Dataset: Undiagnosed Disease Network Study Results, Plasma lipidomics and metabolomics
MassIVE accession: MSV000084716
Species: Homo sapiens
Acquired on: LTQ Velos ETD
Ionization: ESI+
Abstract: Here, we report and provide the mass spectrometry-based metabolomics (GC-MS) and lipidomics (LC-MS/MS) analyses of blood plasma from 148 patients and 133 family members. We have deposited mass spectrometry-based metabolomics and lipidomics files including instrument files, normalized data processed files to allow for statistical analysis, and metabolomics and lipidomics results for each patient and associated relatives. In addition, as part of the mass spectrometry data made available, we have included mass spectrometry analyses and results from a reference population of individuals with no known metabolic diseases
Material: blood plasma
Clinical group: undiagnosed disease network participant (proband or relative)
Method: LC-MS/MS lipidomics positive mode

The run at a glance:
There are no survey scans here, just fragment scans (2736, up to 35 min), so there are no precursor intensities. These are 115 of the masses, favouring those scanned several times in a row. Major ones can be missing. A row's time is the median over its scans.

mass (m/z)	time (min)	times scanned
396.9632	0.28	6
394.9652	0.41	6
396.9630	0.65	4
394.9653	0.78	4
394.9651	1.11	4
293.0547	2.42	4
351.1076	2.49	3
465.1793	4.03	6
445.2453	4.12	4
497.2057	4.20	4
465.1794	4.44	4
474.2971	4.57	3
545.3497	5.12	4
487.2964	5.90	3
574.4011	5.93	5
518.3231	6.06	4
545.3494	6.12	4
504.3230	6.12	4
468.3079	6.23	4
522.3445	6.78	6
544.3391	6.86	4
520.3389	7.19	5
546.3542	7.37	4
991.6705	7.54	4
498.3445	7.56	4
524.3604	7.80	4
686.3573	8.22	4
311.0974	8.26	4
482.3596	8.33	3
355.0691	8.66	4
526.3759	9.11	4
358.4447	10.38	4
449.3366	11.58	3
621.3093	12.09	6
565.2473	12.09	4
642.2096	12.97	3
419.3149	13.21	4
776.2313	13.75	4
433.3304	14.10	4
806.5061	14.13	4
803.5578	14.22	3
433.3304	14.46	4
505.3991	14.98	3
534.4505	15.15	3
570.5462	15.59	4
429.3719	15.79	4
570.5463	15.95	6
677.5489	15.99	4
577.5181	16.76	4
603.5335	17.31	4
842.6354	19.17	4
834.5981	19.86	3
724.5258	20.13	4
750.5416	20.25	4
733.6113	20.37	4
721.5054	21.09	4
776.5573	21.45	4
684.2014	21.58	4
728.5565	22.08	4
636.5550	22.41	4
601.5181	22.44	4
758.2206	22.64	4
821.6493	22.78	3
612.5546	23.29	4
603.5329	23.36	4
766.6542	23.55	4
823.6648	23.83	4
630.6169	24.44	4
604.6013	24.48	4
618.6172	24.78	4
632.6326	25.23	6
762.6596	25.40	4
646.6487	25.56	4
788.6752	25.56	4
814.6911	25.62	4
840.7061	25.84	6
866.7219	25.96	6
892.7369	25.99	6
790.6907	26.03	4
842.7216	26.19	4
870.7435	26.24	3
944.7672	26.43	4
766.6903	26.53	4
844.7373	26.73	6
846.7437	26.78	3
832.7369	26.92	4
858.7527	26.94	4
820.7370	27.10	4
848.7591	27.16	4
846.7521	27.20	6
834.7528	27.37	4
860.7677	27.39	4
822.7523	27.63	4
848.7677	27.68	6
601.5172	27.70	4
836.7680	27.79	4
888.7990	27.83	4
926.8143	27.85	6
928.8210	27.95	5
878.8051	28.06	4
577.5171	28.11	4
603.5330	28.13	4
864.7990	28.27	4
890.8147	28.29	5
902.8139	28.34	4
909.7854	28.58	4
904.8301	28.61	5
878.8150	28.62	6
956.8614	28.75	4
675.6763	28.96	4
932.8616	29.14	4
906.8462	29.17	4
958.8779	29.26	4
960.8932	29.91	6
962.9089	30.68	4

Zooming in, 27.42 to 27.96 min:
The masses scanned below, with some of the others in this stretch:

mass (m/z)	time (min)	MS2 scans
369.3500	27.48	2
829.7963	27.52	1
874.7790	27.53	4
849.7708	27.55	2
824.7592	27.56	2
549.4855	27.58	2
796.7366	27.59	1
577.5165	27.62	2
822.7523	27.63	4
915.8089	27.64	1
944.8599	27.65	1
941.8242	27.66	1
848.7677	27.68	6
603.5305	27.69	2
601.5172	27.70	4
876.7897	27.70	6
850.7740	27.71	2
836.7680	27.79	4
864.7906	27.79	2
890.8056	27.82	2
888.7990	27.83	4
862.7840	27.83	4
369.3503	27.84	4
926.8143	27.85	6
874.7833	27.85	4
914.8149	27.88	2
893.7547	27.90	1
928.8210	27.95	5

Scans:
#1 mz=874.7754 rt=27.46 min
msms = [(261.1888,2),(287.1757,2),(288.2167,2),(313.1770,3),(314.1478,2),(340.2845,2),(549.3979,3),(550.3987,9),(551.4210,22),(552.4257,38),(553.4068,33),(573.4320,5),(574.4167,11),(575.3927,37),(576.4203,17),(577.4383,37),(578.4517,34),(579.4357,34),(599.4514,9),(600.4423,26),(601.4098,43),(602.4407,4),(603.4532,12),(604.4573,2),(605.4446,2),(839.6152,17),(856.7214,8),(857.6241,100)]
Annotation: Tentative composition C55H102NO6+. What was isolated is the M+2 isotope of that ion.

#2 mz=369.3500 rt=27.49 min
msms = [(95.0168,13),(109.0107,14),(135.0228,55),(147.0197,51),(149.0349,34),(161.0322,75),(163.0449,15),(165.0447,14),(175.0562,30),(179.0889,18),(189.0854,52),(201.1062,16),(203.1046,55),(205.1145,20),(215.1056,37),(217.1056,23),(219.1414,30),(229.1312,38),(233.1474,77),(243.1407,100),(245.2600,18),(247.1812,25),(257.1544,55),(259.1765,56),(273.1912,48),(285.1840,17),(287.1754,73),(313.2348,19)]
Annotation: Composition C27H45+; not identified further. This scan alone may not settle the call. Some main peaks are unassigned, so the spectrum may be mixed.

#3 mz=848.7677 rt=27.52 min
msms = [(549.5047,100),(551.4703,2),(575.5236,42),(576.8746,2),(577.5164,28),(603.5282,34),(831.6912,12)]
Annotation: Composition C53H102NO6+; not identified further.

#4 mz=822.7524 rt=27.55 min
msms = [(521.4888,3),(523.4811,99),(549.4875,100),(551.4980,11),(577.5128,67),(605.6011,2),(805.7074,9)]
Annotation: Composition C51H100NO6+; not identified further. This scan alone may not settle the call.

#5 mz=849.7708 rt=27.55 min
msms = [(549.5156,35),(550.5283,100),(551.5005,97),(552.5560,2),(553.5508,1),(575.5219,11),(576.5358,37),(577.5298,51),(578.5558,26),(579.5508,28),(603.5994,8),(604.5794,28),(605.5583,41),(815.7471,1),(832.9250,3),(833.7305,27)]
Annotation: Tentative composition C53H102NO6+. What was isolated is the M+1 isotope of that ion.

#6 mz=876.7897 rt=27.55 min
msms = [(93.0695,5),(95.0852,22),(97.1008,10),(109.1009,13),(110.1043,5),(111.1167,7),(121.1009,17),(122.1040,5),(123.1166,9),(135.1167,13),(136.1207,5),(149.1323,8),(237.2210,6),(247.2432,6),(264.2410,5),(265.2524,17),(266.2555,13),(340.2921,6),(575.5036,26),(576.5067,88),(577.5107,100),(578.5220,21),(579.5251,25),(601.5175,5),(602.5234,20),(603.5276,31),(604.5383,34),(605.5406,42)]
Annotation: Tentative composition C55H104NO6+. What was isolated is the M+2 isotope of that ion.

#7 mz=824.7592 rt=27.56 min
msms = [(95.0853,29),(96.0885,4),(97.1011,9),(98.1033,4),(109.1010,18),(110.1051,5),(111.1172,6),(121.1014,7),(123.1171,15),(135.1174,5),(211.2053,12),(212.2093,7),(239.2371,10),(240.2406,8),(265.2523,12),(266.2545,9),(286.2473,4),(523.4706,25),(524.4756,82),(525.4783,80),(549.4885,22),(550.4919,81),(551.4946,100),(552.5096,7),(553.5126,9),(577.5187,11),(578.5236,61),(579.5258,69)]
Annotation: Tentative composition C51H100NO6+. What was isolated is the M+2 isotope of that ion.

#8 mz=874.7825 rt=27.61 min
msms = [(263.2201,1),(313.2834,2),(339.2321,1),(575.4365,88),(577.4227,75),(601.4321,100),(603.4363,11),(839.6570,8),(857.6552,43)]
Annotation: Tentative composition C55H104NO6+. This scan alone may not settle the call. Some main peaks are unassigned, so the spectrum may be mixed.

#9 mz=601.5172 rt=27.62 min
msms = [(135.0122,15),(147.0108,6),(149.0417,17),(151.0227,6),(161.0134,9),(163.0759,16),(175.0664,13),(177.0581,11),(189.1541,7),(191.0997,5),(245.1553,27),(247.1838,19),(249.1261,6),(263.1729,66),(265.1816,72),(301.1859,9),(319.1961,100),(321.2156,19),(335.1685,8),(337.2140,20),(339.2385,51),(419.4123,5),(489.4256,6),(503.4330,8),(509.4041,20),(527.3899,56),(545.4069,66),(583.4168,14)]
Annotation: Tentative composition C39H69O4+. This scan alone may not settle the call. Some main peaks are unassigned, so the spectrum may be mixed.

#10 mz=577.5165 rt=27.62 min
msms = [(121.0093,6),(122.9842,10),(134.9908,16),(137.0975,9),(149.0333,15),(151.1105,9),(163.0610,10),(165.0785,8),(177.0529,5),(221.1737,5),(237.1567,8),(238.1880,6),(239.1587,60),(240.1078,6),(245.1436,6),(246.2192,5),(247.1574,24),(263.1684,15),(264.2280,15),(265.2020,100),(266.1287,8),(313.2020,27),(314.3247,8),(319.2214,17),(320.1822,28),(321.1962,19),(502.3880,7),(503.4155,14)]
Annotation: Composition C37H69O4+; not identified further. This scan alone may not settle the call. Some main peaks are unassigned, so the spectrum may be mixed.

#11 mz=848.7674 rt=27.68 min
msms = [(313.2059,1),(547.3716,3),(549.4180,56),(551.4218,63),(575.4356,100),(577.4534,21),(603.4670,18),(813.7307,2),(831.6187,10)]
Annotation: Tentative composition C53H102NO6+. This scan alone may not settle the call. Some main peaks are unassigned, so the spectrum may be mixed.

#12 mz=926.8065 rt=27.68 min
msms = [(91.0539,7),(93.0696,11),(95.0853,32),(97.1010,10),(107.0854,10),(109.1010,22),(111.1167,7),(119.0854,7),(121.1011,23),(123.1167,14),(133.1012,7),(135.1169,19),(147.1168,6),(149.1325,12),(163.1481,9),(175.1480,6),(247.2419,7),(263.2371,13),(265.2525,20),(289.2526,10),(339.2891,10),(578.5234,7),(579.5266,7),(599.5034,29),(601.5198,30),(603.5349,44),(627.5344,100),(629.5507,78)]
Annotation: Tentative composition C59H106NO6+.

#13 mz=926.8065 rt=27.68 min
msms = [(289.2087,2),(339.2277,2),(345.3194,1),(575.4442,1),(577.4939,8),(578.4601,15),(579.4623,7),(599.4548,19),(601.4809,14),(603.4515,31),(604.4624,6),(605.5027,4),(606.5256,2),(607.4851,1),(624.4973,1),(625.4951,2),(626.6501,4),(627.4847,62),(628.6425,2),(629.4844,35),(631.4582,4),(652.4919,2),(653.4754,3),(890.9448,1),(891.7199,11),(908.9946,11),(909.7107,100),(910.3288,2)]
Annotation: Composition C59H106NO6+; not identified further. What was isolated is the M+2 isotope of that ion.

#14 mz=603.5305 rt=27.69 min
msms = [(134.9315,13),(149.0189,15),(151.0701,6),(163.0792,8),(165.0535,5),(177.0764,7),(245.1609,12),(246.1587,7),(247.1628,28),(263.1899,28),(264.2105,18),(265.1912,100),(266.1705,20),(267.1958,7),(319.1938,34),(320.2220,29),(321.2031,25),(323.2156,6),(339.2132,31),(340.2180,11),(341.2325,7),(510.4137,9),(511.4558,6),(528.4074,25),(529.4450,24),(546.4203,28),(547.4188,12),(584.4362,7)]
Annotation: Composition C39H71O4+; not identified further. This scan alone may not settle the call. Some main peaks are unassigned, so the spectrum may be mixed.

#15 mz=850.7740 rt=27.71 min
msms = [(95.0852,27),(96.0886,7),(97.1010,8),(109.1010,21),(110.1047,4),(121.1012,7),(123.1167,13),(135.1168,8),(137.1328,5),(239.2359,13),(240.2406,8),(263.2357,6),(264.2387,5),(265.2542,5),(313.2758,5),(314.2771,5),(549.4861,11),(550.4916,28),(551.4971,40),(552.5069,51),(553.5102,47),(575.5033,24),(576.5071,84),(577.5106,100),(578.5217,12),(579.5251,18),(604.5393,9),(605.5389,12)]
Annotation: Composition C53H102NO6+; not identified further. What was isolated is the M+2 isotope of that ion.

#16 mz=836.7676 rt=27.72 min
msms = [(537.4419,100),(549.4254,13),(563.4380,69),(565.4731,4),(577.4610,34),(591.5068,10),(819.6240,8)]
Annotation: Composition C52H102NO6+; not identified further. This scan alone may not settle the call. Some main peaks are unassigned, so the spectrum may be mixed.

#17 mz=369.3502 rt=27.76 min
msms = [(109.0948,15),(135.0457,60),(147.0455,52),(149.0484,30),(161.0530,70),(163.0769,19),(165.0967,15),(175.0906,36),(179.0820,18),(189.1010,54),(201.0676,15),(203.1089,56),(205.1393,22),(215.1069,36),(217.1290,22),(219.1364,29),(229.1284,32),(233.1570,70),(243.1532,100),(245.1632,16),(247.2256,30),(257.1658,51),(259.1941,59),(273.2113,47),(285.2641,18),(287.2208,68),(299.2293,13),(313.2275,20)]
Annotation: Composition C27H45+; not identified further. This scan alone may not settle the call. Some main peaks are unassigned, so the spectrum may be mixed.

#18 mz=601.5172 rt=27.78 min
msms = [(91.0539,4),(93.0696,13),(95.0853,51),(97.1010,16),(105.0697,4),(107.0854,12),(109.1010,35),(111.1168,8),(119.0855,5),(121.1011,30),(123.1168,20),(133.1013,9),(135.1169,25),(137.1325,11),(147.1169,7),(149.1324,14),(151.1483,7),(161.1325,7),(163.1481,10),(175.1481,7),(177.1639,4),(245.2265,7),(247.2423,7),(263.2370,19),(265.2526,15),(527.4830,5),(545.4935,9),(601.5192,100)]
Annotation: Tentative composition C39H69O4+. Confidence 0.85.
Peaks: 601.5192 = C39H69O4+ precursor; 545.4935 = C36H65O3+ (loss of C3H4O); 527.4830 = C36H63O2+ (loss of C3H6O2); 265.2526 = C18H33O+; 263.2370 = C18H31O+; 247.2423 = C18H31+; 245.2265 = C18H29+; 177.1639 = C13H21+; 175.1481 = C13H19+; 163.1481 = C12H19+; 161.1325 = C12H17+; 151.1483 = C11H19+; 149.1324 = C11H17+; 147.1169 = C11H15+; 137.1325 = C10H17+; 135.1169 = C10H15+; 133.1013 = C10H13+; 123.1168 = C9H15+; 121.1011 = C9H13+; 119.0855 = C9H11+; 111.1168 = C8H15+; 109.1010 = C8H13+; 107.0854 = C8H11+; 105.0697 = C8H9+; 97.1010 = C7H13+; 95.0853 = C7H11+; 93.0696 = C7H9+; 91.0539 = C7H7+

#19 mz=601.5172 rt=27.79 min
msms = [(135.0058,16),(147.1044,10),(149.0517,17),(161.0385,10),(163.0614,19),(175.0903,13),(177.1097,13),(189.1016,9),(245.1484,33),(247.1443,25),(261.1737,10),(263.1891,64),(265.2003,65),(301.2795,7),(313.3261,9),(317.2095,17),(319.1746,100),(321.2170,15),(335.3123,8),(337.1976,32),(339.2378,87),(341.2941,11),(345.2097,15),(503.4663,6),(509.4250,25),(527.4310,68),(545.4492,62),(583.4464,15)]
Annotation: Tentative composition C39H69O4+. This scan alone may not settle the call. Some main peaks are unassigned, so the spectrum may be mixed.

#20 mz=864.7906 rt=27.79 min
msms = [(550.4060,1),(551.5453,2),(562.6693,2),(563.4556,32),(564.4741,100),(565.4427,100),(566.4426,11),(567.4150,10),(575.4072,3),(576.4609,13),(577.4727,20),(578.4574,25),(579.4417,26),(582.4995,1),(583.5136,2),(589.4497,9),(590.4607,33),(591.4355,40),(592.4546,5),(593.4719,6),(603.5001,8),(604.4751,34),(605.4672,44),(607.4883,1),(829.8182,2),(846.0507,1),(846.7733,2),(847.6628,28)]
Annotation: Tentative composition C54H104NO6+. What was isolated is the M+2 isotope of that ion.

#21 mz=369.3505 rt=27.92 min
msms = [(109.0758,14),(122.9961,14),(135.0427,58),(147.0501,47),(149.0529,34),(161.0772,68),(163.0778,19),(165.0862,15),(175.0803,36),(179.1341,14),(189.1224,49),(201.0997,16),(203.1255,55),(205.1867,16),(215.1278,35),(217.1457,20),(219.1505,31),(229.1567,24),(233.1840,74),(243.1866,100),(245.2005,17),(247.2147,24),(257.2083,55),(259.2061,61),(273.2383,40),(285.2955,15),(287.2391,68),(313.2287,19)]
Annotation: Tentative composition C27H45+. This scan alone may not settle the call. Some main peaks are unassigned, so the spectrum may be mixed.

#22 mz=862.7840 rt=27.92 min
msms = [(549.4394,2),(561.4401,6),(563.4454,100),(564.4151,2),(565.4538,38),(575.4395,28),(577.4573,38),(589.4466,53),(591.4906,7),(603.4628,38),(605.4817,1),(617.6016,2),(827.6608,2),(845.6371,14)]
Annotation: Composition C54H104NO6+; not identified further. This scan alone may not settle the call. Some main peaks are unassigned, so the spectrum may be mixed.

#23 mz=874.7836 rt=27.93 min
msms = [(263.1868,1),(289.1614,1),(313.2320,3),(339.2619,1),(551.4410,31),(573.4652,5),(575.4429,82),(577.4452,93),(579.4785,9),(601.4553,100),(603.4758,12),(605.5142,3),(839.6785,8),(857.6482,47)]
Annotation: Composition C55H104NO6+; not identified further. This scan alone may not settle the call. Some main peaks are unassigned, so the spectrum may be mixed.

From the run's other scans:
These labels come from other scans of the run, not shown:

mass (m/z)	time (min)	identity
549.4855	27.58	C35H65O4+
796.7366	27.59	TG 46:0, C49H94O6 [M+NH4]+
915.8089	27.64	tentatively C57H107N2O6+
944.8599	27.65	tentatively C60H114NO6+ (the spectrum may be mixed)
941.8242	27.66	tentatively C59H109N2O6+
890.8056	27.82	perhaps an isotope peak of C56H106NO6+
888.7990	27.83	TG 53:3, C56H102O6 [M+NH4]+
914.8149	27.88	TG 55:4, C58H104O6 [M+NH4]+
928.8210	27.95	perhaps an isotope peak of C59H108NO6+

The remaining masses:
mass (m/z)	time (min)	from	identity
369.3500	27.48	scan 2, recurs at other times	probably C27H45+ (the spectrum may be mixed) (perhaps background, or a peak's tail)
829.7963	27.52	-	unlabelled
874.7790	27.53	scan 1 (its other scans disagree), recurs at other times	perhaps an isotope peak of C55H102NO6+ (perhaps background, or a peak's tail)
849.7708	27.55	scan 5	perhaps an isotope peak of C53H102NO6+
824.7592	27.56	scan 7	perhaps an isotope peak of C51H100NO6+
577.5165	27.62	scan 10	probably C37H69O4+ (the spectrum may be mixed)
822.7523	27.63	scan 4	probably C51H100NO6+
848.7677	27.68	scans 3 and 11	probably C53H102NO6+
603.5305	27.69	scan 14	probably C39H71O4+ (the spectrum may be mixed)
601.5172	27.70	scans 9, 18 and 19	tentatively C39H69O4+ (the spectrum may be mixed)
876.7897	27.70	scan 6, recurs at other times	perhaps an isotope peak of C55H104NO6+ (perhaps background, or a peak's tail)
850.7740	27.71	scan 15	perhaps an isotope peak of C53H102NO6+
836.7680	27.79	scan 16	probably C52H102NO6+ (the spectrum may be mixed)
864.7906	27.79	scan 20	perhaps an isotope peak of C54H104NO6+
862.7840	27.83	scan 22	probably C54H104NO6+ (the spectrum may be mixed)
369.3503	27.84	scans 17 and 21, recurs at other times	probably C27H45+ (the spectrum may be mixed) (perhaps background, or a peak's tail)
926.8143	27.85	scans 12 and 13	perhaps an isotope peak of C59H106NO6+
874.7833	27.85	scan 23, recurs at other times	probably C55H104NO6+ (the spectrum may be mixed) (perhaps background, or a peak's tail)
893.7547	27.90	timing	probably [M+Na]+ of the molecule that gives 888.7990 (TG 53:3)

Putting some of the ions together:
- At 27.83 min, 2 masses probably come from one molecule, TG 53:3 (C56H102O6): 888.7990 [M+NH4]+ and 893.7547 [M+Na]+.